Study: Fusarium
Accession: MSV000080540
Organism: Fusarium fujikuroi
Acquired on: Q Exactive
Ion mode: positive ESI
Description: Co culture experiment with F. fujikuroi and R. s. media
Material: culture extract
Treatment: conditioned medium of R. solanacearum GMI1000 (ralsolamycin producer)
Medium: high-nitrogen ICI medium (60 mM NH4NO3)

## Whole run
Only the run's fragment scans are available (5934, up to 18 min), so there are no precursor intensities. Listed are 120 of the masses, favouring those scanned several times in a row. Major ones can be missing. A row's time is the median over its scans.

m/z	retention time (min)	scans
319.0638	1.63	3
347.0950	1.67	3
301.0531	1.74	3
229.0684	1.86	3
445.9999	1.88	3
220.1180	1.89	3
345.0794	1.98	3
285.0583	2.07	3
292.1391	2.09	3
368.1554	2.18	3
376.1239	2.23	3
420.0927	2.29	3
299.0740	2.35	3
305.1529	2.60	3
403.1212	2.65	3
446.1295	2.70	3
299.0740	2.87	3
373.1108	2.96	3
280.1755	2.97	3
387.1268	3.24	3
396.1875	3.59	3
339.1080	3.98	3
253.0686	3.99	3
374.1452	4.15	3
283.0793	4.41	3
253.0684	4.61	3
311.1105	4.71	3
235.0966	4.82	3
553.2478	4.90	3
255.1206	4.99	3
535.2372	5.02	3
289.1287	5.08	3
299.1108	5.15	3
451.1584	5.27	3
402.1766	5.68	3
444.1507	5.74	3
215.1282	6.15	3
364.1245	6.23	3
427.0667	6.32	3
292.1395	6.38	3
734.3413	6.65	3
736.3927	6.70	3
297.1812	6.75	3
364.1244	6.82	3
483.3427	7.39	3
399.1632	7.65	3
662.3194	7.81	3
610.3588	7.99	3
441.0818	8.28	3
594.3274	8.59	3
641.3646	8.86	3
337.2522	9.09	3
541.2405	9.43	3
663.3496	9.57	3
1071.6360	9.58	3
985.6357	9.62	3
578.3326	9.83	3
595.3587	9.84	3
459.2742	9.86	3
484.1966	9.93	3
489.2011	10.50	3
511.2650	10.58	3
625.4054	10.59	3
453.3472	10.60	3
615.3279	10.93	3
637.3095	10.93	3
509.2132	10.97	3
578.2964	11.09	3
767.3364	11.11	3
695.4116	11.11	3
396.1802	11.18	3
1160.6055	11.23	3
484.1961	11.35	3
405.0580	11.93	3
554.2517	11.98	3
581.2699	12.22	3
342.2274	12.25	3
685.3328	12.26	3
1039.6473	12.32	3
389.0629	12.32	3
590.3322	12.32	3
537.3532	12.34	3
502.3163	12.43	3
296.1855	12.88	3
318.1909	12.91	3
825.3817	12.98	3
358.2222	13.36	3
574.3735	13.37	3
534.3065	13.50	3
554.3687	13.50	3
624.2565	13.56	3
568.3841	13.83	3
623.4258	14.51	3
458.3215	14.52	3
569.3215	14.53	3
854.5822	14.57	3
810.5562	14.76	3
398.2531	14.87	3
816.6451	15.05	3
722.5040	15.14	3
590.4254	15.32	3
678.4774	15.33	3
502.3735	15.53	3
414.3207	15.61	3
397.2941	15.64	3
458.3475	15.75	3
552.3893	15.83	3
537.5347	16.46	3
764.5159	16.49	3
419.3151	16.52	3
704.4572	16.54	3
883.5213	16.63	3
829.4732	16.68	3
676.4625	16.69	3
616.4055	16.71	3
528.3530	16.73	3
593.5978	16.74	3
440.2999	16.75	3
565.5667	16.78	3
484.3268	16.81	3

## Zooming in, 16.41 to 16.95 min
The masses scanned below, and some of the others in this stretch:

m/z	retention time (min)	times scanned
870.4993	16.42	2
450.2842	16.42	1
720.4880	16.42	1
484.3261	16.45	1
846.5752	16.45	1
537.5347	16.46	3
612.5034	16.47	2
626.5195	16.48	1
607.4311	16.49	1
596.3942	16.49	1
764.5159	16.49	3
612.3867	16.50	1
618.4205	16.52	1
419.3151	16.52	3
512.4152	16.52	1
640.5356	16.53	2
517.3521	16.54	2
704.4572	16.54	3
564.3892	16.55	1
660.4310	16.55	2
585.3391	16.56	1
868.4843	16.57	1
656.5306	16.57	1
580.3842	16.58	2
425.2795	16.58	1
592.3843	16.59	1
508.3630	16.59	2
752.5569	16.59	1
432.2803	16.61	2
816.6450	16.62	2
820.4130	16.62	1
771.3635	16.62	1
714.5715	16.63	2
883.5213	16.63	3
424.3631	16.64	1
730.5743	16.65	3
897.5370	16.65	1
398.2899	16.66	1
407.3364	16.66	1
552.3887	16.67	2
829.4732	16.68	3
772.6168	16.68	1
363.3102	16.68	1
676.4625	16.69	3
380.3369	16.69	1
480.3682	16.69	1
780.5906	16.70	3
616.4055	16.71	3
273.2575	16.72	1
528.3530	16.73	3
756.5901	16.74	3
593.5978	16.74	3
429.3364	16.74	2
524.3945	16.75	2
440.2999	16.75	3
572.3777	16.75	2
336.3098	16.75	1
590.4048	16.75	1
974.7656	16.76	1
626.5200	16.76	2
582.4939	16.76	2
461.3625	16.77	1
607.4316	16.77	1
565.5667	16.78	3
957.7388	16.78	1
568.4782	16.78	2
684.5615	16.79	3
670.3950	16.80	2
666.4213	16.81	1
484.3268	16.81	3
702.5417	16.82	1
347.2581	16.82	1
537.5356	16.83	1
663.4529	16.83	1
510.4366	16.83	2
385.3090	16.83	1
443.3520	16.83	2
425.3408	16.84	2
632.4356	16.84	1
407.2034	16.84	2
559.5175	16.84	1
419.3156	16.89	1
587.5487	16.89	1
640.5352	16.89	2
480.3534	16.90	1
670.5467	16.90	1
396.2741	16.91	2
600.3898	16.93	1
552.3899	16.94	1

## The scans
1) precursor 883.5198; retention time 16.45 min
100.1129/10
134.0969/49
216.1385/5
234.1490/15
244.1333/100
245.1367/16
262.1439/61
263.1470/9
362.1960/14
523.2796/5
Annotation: Small ions: 134.0969 C9H12N+, 100.1129 C6H14N+. No confident formula. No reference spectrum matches.

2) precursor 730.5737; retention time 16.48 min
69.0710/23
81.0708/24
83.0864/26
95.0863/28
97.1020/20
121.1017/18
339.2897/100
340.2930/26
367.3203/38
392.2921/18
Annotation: Composition C41H81NO7P+; not identified further.
Peak formulas, by exact mass:
- 392.2921 C20H43NO4P+
- 367.3203 C23H43O3+
- 339.2897 C21H39O3+
- 121.1017 C9H13+
- 97.1020 C7H13+
- 95.0863 C7H11+
- 83.0864 C6H11+
- 81.0708 C6H9+
- 69.0710 C5H9+

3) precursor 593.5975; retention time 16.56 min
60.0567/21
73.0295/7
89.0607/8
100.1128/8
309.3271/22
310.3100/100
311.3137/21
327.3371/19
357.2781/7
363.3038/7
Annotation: Likely formula C38H76N2O2 ([M+H]+, ion C38H77N2O2+).

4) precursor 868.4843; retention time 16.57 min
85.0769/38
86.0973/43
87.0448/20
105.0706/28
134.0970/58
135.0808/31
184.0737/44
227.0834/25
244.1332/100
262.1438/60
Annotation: Small ions: 135.0808 C9H11O+, 134.0970 C9H12N+, 105.0706 C8H9+, 87.0448 C4H7O2+, 86.0973 C5H12N+, 85.0769 C4H9N2+. No confident formula. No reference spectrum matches.

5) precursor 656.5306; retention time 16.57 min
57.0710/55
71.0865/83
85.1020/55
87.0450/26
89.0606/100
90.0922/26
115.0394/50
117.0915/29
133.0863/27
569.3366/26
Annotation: Composition C34H74NO10+; not identified further.
Peak formulas, by exact mass:
- 117.0915 C6H13O2+
- 115.0394 C5H7O3+
- 87.0450 C4H7O2+
- 85.1020 C6H13+
- 71.0865 C5H11+
- 57.0710 C4H9+

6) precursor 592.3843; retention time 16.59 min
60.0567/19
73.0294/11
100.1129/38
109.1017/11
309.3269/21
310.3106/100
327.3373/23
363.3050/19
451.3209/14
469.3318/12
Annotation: Ion formula probably C33H54NO8+. This spectrum alone may not be enough to confirm it.
Peak formulas, by exact mass:
- 469.3318 C30H45O4+
- 451.3209 C30H43O3+
- 363.3050 C27H39+
- 310.3106 C20H40NO+
- 109.1017 C8H13+
- 100.1129 C6H14N+
- 73.0294 C3H5O2+

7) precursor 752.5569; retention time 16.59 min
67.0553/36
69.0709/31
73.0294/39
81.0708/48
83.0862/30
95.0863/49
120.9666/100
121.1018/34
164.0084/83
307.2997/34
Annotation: Ion formula probably C41H80NNaO7P+. This scan alone may not settle the call.
Peak formulas, by exact mass:
- 307.2997 C21H39O+
- 164.0084 C2H8NNaO4P+
- 121.1018 C9H13+
- 95.0863 C7H11+
- 83.0862 C6H11+
- 81.0708 C6H9+
- 73.0294 C3H5O2+
- 69.0709 C5H9+
- 67.0553 C5H7+

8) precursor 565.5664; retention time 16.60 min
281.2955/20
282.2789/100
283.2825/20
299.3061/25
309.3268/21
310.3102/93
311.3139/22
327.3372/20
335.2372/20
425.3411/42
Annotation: Likely formula C36H72N2O2 ([M+H]+, ion C36H73N2O2+).
Structure candidates for C36H72N2O2 [M+H]+, most likely first:
- N-[2-(hexadecanoylamino)ethyl]octadecanamide, CCCCCCCCCCCCCCCCCC(=O)NCCNC(=O)CCCCCCCCCCCCCCC (0.29)
- N-[4-(hexadecanoylamino)butyl]hexadecanamide, CCCCCCCCCCCCCCCC(=O)NCCCCNC(=O)CCCCCCCCCCCCCCC (0.15)
- N-[3-(hexadecanoylamino)butyl]hexadecanamide, CCCCCCCCCCCCCCCC(=O)NCCC(C)NC(=O)CCCCCCCCCCCCCCC (0.03)
- not listed (0.53)
Peak formulas, by exact mass:
- 327.3372 C20H43N2O+
- 310.3102 C20H40NO+
- 309.3268 C20H41N2+
- 299.3061 C18H39N2O+
- 282.2789 C18H36NO+
- 281.2955 C18H37N2+

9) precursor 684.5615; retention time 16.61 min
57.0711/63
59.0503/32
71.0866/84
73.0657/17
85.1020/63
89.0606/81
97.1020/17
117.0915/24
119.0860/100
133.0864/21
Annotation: Likely formula C36H74O10 ([M+NH4]+, ion C36H78NO10+). Likely class: Organooxygen compounds.
Structure candidates for C36H74O10 [M+NH4]+, most likely first:
- CCCCCCCCCCCCOCC(C)OCC(C)OCC(C)OCC(C)OCC(C)OCC(C)OCCOCCOCCO (0.23)
- CCCCCCCCCCCCCCCCCCOCCOCCOCCOCCOCCOCCOCCOCCOCCO (0.06)
- CCCCCCCCCCCCCCOCC(C)OCC(C)OCC(C)OCC(C)OCCOCCOCCOCCOCCO (0.04)
- not listed (0.67)
Peak formulas, by exact mass:
- 119.0860 C9H11+
- 117.0915 C6H13O2+
- 97.1020 C7H13+
- 85.1020 C6H13+
- 73.0657 C4H9O+
- 71.0866 C5H11+
- 59.0503 C3H7O+
- 57.0711 C4H9+

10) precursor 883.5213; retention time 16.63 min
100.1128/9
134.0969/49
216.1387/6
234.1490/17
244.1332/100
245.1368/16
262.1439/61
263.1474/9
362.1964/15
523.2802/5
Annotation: Small ions: 134.0969 C9H12N+, 100.1128 C6H14N+. No confident formula. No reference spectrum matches.

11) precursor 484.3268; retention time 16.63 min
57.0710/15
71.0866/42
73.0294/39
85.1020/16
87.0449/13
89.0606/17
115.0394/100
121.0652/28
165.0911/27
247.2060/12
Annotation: Likely formula C26H42O7 ([M+NH4]+, ion C26H46NO7+).
Peak formulas, by exact mass:
- 247.2060 C17H27O+
- 165.0911 C10H13O2+
- 121.0652 C8H9O+
- 115.0394 C5H7O3+
- 87.0449 C4H7O2+
- 85.1020 C6H13+
- 73.0294 C3H5O2+
- 71.0866 C5H11+
- 57.0710 C4H9+

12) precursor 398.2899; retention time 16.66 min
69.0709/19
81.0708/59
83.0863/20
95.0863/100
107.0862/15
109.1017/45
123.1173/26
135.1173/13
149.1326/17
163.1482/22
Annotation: Likely formula C22H36O5 ([M+NH4]+, ion C22H40NO5+).
Peak formulas, by exact mass:
- 163.1482 C12H19+
- 149.1326 C11H17+
- 135.1173 C10H15+
- 123.1173 C9H15+
- 109.1017 C8H13+
- 107.0862 C8H11+
- 95.0863 C7H11+
- 83.0863 C6H11+
- 81.0708 C6H9+
- 69.0709 C5H9+

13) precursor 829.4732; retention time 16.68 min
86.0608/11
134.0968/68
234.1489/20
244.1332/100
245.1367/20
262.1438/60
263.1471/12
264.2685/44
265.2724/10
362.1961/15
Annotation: Small ions: 134.0968 C9H12N+, 86.0608 C4H8NO+. No confident formula. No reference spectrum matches.

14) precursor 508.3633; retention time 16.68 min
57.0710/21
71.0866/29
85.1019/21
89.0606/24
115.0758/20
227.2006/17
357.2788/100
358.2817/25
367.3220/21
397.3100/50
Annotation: Ion formula probably C29H50NO6+.
Peak formulas, by exact mass:
- 397.3100 C27H41O2+
- 367.3220 C23H43O3+
- 357.2788 C24H37O2+
- 227.2006 C14H27O2+
- 115.0758 C6H11O2+
- 85.1019 C6H13+
- 71.0866 C5H11+
- 57.0710 C4H9+

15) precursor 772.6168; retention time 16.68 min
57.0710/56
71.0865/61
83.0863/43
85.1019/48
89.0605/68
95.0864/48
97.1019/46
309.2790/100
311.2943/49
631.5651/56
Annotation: Small ions: 97.1019 C7H13+, 95.0864 C7H11+, 89.0605 C4H9O2+, 85.1019 C6H13+, 83.0863 C6H11+. Commonly read as 89.0605 (polyethylene glycol unit), though other structures fit. No confident formula. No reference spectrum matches.

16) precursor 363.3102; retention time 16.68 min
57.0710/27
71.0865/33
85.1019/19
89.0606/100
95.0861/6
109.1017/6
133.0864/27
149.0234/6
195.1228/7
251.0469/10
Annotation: [M+H]+ of C20H42O5; probably 3,6,9,12-Tetraoxatetracosan-1-ol, CCCCCCCCCCCCOCCOCCOCCOCCO or a near isomer.
Peak formulas, by exact mass:
- 195.1228 C8H19O5+
- 109.1017 C8H13+
- 95.0861 C7H11+
- 85.1019 C6H13+
- 71.0865 C5H11+
- 57.0710 C4H9+

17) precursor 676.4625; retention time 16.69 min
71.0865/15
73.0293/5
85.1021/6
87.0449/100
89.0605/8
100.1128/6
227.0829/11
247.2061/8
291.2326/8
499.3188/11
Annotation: Tentatively CCCCCCCCCc1ccc(OCCOCCOCCOCCOCCOCCOCCOCCOCCOC(C)=O)cc1 (C35H62O11, [M+NH4]+).
Structure candidates for C35H62O11 [M+NH4]+, most likely first:
- CCCCCCCCCc1ccc(OCCOCCOCCOCCOCCOCCOCCOCCOCCOC(C)=O)cc1 (0.59)
- not listed (0.41)
Peak formulas, by exact mass:
- 291.2326 C19H31O2+
- 247.2061 C17H27O+
- 89.0605 C4H9O2+
- 87.0449 C4H7O2+
- 85.1021 C6H13+
- 73.0293 C3H5O2+
- 71.0865 C5H11+

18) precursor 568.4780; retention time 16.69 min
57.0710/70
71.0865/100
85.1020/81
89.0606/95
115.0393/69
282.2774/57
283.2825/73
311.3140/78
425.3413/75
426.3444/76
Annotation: Ion formula probably C30H66NO8+.
Peak formulas, by exact mass:
- 115.0393 C5H7O3+
- 85.1020 C6H13+
- 71.0865 C5H11+
- 57.0710 C4H9+

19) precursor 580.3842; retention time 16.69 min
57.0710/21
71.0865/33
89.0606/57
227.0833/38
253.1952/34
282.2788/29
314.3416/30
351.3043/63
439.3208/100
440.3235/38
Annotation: Ion formula probably C32H54NO8+.
Peak formulas, by exact mass:
- 439.3208 C29H43O3+
- 351.3043 C26H39+
- 314.3416 C20H44NO+
- 282.2788 C18H36NO+
- 253.1952 C19H25+
- 71.0865 C5H11+
- 57.0710 C4H9+

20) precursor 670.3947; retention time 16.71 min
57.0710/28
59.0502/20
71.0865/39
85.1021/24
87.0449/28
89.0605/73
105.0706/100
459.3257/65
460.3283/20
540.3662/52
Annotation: Small ions: 105.0706 C8H9+, 89.0605 C4H9O2+, 87.0449 C4H7O2+, 85.1021 C6H13+. Commonly read as 89.0605 (polyethylene glycol unit), though other structures fit. Formula candidates: C38H56NO9+ 0.33. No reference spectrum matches.

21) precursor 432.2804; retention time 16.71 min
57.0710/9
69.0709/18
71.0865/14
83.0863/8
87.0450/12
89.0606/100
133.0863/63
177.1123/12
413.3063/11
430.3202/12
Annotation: [M+NH4]+ of C18H38O10, probably Nonaethylene glycol, OCCOCCOCCOCCOCCOCCOCCOCCOCCO.
Structure candidates for C18H38O10 [M+NH4]+, most likely first:
- Nonaethylene glycol, OCCOCCOCCOCCOCCOCCOCCOCCOCCO (0.82)
- not listed (0.18)
Peak formulas, by exact mass:
- 177.1123 C8H17O4+
- 133.0863 C6H13O3+
- 89.0606 C4H9O2+
- 87.0450 C4H7O2+
- 83.0863 C6H11+
- 71.0865 C5H11+
- 69.0709 C5H9+
- 57.0710 C4H9+

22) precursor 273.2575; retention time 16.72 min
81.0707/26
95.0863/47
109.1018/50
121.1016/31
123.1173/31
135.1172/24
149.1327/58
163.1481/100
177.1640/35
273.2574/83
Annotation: Composition C20H33+; not identified further.
Peak formulas, by exact mass:
- 273.2574 C20H33+ (precursor)
- 177.1640 C13H21+ (loss of C7H12)
- 163.1481 C12H19+
- 149.1327 C11H17+
- 135.1172 C10H15+
- 123.1173 C9H15+
- 121.1016 C9H13+
- 109.1018 C8H13+
- 95.0863 C7H11+
- 81.0707 C6H9+

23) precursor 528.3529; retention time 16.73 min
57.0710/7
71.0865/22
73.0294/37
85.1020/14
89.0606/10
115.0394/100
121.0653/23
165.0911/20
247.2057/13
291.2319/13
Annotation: Likely formula C28H46O8 ([M+NH4]+, ion C28H50NO8+).
Peak formulas, by exact mass:
- 291.2319 C19H31O2+
- 247.2057 C17H27O+
- 165.0911 C10H13O2+
- 121.0653 C8H9O+
- 115.0394 C5H7O3+
- 85.1020 C6H13+
- 73.0294 C3H5O2+
- 71.0865 C5H11+
- 57.0710 C4H9+

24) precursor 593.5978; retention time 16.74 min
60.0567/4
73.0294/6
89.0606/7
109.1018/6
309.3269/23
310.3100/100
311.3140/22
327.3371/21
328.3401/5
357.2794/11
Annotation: Composition C38H77N2O2+; not identified further.

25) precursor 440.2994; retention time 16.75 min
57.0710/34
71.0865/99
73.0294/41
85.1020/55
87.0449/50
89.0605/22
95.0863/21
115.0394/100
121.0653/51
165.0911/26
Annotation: Likely formula C24H38O6 ([M+NH4]+, ion C24H42NO6+).
Peak formulas, by exact mass:
- 165.0911 C10H13O2+
- 121.0653 C8H9O+
- 115.0394 C5H7O3+
- 95.0863 C7H11+
- 87.0449 C4H7O2+
- 85.1020 C6H13+
- 73.0294 C3H5O2+
- 71.0865 C5H11+
- 57.0710 C4H9+

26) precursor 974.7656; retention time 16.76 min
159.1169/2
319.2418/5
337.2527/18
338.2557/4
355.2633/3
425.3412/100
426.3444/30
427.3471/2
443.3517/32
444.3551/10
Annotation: Tentatively CCCCCOC(=O)CCC(C)C1CCC2C3C(O)CC4CC(O)CCC4(C)C3CC(O)C12C or a related isomer (C29H50O5, [2M+NH4]+). This ion alone may not settle the call.
Peak formulas, by exact mass:
- 443.3517 C29H47O3+
- 425.3412 C29H45O2+
- 337.2527 C24H33O+
- 319.2418 C24H31+

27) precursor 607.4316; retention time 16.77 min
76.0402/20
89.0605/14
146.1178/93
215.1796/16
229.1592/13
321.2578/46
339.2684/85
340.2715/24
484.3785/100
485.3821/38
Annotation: Likely formula C34H55NO7 ([M+NH4]+, ion C34H59N2O7+). Likely class: Steroids and steroid derivatives.
Peak formulas, by exact mass:
- 484.3785 C31H50NO3+
- 339.2684 C24H35O+
- 321.2578 C24H33+
- 229.1592 C16H21O+
- 215.1796 C16H23+
- 146.1178 C7H16NO2+
- 76.0402 C2H6NO2+

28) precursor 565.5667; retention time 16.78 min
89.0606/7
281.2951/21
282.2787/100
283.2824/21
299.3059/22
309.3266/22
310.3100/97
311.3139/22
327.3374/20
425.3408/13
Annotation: Composition C36H73N2O2+; not identified further.

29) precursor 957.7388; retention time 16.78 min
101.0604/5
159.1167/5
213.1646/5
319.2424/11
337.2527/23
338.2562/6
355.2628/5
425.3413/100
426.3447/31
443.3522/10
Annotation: Appears at about the same time as scan 26, and the two masses fit one molecule, C29H50O5, as [2M+NH4]+ there and [2M+H]+ here. That would make the ion C58H101O10+.
Peak formulas, by exact mass:
- 443.3522 C29H47O3+
- 425.3413 C29H45O2+
- 355.2628 C24H35O2+
- 337.2527 C24H33O+
- 319.2424 C24H31+
- 213.1646 C16H21+
- 159.1167 C12H15+
- 101.0604 C5H9O2+

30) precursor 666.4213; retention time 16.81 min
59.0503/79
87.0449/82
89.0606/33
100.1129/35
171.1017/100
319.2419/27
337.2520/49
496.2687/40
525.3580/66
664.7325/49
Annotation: Ion formula probably C36H60NO10+.
Peak formulas, by exact mass:
- 525.3580 C33H49O5+
- 496.2687 C26H40O9+•
- 319.2419 C24H31+
- 171.1017 C9H15O3+
- 100.1129 C6H14N+
- 87.0449 C4H7O2+
- 59.0503 C3H7O+

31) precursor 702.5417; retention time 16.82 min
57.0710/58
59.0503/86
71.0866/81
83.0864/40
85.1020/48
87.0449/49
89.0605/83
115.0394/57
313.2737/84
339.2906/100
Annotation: Composition C39H77NO7P+; not identified further.
Peak formulas, by exact mass:
- 339.2906 C21H39O3+
- 313.2737 C19H37O3+
- 115.0394 C5H7O3+
- 87.0449 C4H7O2+
- 85.1020 C6H13+
- 83.0864 C6H11+
- 71.0866 C5H11+
- 59.0503 C3H7O+
- 57.0710 C4H9+

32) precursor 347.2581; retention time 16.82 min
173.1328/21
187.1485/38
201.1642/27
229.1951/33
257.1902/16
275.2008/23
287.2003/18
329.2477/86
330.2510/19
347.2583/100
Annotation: Composition C22H35O3+; not identified further.
Peak formulas, by exact mass:
- 347.2583 C22H35O3+ (precursor)
- 329.2477 C22H33O2+ (loss of H2O)
- 287.2003 C19H27O2+ (loss of C3H8O)
- 275.2008 C18H27O2+ (loss of C4H8O)
- 257.1902 C18H25O+ (loss of C4H10O2)
- 229.1951 C17H25+
- 201.1642 C15H21+
- 187.1485 C14H19+
- 173.1328 C13H17+

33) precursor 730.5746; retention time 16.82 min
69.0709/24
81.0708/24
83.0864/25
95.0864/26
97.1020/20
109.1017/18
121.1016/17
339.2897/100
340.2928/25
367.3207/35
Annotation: Composition C41H81NO7P+; not identified further.
Peak formulas, by exact mass:
- 367.3207 C23H43O3+
- 339.2897 C21H39O3+
- 121.1016 C9H13+
- 109.1017 C8H13+
- 97.1020 C7H13+
- 95.0864 C7H11+
- 83.0864 C6H11+
- 81.0708 C6H9+
- 69.0709 C5H9+

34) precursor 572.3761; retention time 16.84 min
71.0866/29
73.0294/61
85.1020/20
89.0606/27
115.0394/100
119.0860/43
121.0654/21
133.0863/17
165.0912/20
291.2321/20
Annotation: Likely formula C30H50O9 ([M+NH4]+, ion C30H54NO9+).
Peak formulas, by exact mass:
- 291.2321 C19H31O2+
- 165.0912 C10H13O2+
- 133.0863 C6H13O3+
- 121.0654 C8H9O+
- 119.0860 C9H11+
- 115.0394 C5H7O3+
- 89.0606 C4H9O2+
- 85.1020 C6H13+
- 73.0294 C3H5O2+
- 71.0866 C5H11+

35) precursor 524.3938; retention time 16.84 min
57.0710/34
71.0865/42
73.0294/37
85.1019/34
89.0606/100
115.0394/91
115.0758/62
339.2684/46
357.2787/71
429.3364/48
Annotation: Composition C30H54NO6+; not identified further.
Peak formulas, by exact mass:
- 429.3364 C28H45O3+
- 115.0758 C6H11O2+
- 115.0394 C5H7O3+
- 85.1019 C6H13+
- 73.0294 C3H5O2+
- 71.0865 C5H11+
- 57.0710 C4H9+

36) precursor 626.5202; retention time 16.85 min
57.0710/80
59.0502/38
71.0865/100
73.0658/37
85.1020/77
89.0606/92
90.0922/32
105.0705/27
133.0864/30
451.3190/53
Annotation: Composition C33H72NO9+; not identified further.
Peak formulas, by exact mass:
- 105.0705 C8H9+
- 85.1020 C6H13+
- 73.0658 C4H9O+
- 71.0865 C5H11+
- 59.0502 C3H7O+
- 57.0710 C4H9+

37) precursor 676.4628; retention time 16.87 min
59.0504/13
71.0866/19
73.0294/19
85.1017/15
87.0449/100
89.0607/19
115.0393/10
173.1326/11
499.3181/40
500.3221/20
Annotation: Composition C35H66NO11+; not identified further.
Peak formulas, by exact mass:
- 500.3221 C26H46NO8+
- 173.1326 C13H17+
- 115.0393 C5H7O3+
- 89.0607 C4H9O2+
- 87.0449 C4H7O2+
- 85.1017 C6H13+
- 73.0294 C3H5O2+
- 71.0866 C5H11+

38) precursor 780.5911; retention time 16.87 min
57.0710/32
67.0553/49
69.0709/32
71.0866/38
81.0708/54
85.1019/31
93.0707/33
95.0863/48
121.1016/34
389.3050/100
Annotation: Composition C45H83NO7P+; not identified further.
Peak formulas, by exact mass:
- 389.3050 C25H41O3+
- 121.1016 C9H13+
- 95.0863 C7H11+
- 93.0707 C7H9+
- 85.1019 C6H13+
- 81.0708 C6H9+
- 71.0866 C5H11+
- 69.0709 C5H9+
- 67.0553 C5H7+
- 57.0710 C4H9+

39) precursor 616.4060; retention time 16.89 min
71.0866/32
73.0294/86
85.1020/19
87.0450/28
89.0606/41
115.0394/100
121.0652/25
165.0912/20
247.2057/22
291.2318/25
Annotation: Likely formula C32H54O10 ([M+NH4]+, ion C32H58NO10+).
Peak formulas, by exact mass:
- 291.2318 C19H31O2+
- 247.2057 C17H27O+
- 165.0912 C10H13O2+
- 121.0652 C8H9O+
- 115.0394 C5H7O3+
- 89.0606 C4H9O2+
- 87.0450 C4H7O2+
- 85.1020 C6H13+
- 73.0294 C3H5O2+
- 71.0866 C5H11+

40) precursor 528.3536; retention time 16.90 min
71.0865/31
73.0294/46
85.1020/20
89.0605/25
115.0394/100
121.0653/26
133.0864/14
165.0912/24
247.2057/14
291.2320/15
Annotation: Likely formula C28H46O8 ([M+NH4]+, ion C28H50NO8+).
Peak formulas, by exact mass:
- 291.2320 C19H31O2+
- 247.2057 C17H27O+
- 165.0912 C10H13O2+
- 121.0653 C8H9O+
- 115.0394 C5H7O3+
- 85.1020 C6H13+
- 73.0294 C3H5O2+
- 71.0865 C5H11+

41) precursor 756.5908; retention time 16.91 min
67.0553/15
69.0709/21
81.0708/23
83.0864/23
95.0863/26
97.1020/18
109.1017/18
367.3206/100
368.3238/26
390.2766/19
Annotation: Likely formula C43H82NO7P ([M+H]+, ion C43H83NO7P+).
Peak formulas, by exact mass:
- 390.2766 C20H41NO4P+
- 367.3206 C23H43O3+
- 109.1017 C8H13+
- 97.1020 C7H13+
- 95.0863 C7H11+
- 83.0864 C6H11+
- 81.0708 C6H9+
- 69.0709 C5H9+
- 67.0553 C5H7+

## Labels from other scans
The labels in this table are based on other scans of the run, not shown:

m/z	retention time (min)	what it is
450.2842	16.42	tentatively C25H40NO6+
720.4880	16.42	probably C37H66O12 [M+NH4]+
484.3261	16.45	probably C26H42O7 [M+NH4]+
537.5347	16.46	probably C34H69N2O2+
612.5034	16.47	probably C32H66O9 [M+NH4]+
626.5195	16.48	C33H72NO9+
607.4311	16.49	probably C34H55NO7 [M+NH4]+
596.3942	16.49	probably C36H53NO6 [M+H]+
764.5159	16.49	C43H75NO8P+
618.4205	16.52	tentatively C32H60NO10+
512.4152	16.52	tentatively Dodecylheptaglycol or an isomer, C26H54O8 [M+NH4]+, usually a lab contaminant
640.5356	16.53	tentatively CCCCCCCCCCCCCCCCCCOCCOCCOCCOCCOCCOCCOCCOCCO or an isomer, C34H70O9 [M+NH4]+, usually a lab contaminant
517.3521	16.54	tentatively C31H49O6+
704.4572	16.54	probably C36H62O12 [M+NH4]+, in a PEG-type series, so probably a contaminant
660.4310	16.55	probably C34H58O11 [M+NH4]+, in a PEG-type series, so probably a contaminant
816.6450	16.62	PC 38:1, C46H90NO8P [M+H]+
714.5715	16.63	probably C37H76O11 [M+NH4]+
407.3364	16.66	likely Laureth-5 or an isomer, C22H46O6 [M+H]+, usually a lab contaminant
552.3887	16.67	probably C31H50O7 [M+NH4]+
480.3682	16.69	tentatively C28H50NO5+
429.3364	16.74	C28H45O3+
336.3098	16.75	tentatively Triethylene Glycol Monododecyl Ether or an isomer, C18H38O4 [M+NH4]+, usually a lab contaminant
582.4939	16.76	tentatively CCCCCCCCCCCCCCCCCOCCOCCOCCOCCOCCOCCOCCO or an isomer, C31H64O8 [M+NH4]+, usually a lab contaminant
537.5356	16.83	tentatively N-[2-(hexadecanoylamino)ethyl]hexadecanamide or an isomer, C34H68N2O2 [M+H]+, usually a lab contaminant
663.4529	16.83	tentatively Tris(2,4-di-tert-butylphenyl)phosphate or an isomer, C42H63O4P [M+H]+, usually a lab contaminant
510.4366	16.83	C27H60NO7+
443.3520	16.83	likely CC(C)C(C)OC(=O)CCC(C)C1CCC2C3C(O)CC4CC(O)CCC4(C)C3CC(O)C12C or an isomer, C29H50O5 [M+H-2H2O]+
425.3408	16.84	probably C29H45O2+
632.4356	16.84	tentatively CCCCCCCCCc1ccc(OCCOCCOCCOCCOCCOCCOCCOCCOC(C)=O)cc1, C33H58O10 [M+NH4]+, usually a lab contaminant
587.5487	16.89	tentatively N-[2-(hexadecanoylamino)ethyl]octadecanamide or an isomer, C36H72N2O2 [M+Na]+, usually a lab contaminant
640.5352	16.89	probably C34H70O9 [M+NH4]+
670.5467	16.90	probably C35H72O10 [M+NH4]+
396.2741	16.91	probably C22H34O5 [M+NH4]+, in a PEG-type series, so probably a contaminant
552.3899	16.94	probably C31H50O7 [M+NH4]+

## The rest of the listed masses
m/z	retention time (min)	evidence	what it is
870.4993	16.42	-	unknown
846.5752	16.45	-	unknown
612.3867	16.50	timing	probably [M+Na]+ of the molecule that gives 607.4311 (C34H55NO7)
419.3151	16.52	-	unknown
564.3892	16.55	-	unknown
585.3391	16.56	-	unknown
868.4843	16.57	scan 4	unknown
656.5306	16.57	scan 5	C34H74NO10+
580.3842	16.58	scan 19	tentatively C32H54NO8+
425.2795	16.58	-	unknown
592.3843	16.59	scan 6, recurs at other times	tentatively C33H54NO8+ (perhaps background, or a peak's tail)
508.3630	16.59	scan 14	tentatively C29H50NO6+
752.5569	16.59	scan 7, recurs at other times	tentatively C41H80NNaO7P+ (perhaps background, or a peak's tail)
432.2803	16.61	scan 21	likely Nonaethylene glycol, C18H38O10 [M+NH4]+, usually a lab contaminant
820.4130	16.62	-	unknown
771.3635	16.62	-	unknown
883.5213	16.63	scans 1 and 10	unknown
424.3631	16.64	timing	probably [M+NH4]+ of the molecule that gives 407.3364 (likely Laureth-5 or an isomer), usually a lab contaminant
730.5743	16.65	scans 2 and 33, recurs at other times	C41H81NO7P+ (perhaps background, or a peak's tail)
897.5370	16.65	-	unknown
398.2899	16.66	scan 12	probably C22H36O5 [M+NH4]+
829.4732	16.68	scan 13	unknown
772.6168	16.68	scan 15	unknown
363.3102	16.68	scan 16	likely 3,6,9,12-Tetraoxatetracosan-1-ol or an isomer, C20H42O5 [M+H]+, usually a lab contaminant
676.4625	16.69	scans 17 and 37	tentatively CCCCCCCCCc1ccc(OCCOCCOCCOCCOCCOCCOCCOCCOCCOC(C)=O)cc1, C35H62O11 [M+NH4]+, usually a lab contaminant
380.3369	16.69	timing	probably [M+NH4]+ of the molecule that gives 363.3102 (likely 3,6,9,12-Tetraoxatetracosan-1-ol or an isomer), usually a lab contaminant
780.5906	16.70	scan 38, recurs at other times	C45H83NO7P+ (perhaps background, or a peak's tail)
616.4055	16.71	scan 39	probably C32H54O10 [M+NH4]+, in a PEG-type series, so probably a contaminant
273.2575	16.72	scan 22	C20H33+
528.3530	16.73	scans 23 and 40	probably C28H46O8 [M+NH4]+, in a PEG-type series, so probably a contaminant
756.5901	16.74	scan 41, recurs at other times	probably C43H82NO7P [M+H]+ (perhaps background, or a peak's tail)
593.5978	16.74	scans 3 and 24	probably C38H76N2O2 [M+H]+
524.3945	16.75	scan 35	C30H54NO6+
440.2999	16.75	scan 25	probably C24H38O6 [M+NH4]+, in a PEG-type series, so probably a contaminant
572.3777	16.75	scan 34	probably C30H50O9 [M+NH4]+, in a PEG-type series, so probably a contaminant
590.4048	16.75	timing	probably [M+H]+ of the molecule that gives 607.4316 (C34H55NO7)
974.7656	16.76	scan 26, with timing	tentatively CCCCCOC(=O)CCC(C)C1CCC2C3C(O)CC4CC(O)CCC4(C)C3CC(O)C12C or an isomer, C29H50O5 [2M+NH4]+, though it may just be [2M+NH4]+ of the molecule that gives 443.3520 (C29H50O5)
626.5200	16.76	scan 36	C33H72NO9+
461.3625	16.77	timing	probably [M+H-H2O]+ of the molecule that gives 443.3520 (C29H50O5)
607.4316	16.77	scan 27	probably C34H55NO7 [M+NH4]+
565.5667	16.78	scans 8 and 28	probably C36H72N2O2 [M+H]+
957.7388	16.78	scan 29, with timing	probably [2M+H]+ of the molecule that gives 443.3520 (C29H50O5)
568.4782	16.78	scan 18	tentatively C30H66NO8+
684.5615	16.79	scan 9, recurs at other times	probably C36H74O10 [M+NH4]+ (perhaps background, or a peak's tail)
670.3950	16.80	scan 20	unknown
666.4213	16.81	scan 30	tentatively C36H60NO10+
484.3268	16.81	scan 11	probably C26H42O7 [M+NH4]+, in a PEG-type series, so probably a contaminant
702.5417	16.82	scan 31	C39H77NO7P+
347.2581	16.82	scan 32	C22H35O3+
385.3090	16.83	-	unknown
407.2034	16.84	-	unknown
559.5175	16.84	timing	probably [M+Na]+ of the molecule that gives 537.5356 (tentatively N-[2-(hexadecanoylamino)ethyl]hexadecanamide or an isomer), usually a lab contaminant
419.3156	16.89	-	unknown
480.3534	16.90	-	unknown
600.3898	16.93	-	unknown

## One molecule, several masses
- At 16.49 min, 2 masses probably come from one molecule, C34H55NO7: 607.4311 [M+NH4]+ and 612.3867 [M+Na]+.
- At 16.66 min, 2 masses probably come from one molecule, likely Laureth-5 or an isomer (C22H46O6), usually a lab contaminant: 407.3364 [M+H]+ and 424.3631 [M+NH4]+.
- At 16.68 min, 2 masses probably come from one molecule, likely 3,6,9,12-Tetraoxatetracosan-1-ol or an isomer (C20H42O5), usually a lab contaminant: 363.3102 [M+H]+ and 380.3369 [M+NH4]+.
- At 16.77 min, 2 masses probably come from one molecule, C34H55NO7: 607.4316 [M+NH4]+ and 590.4048 [M+H]+.
- At 16.83 min, 2 masses probably come from one molecule, tentatively N-[2-(hexadecanoylamino)ethyl]hexadecanamide or an isomer (C34H68N2O2), usually a lab contaminant: 537.5356 [M+H]+ and 559.5175 [M+Na]+.
- At 16.83 min, 3 masses probably come from one molecule, likely CC(C)C(C)OC(=O)CCC(C)C1CCC2C3C(O)CC4CC(O)CCC4(C)C3CC(O)C12C or an isomer (C29H50O5): 443.3520 [M+H-2H2O]+, 461.3625 [M+H-H2O]+ and 957.7388 [2M+H]+.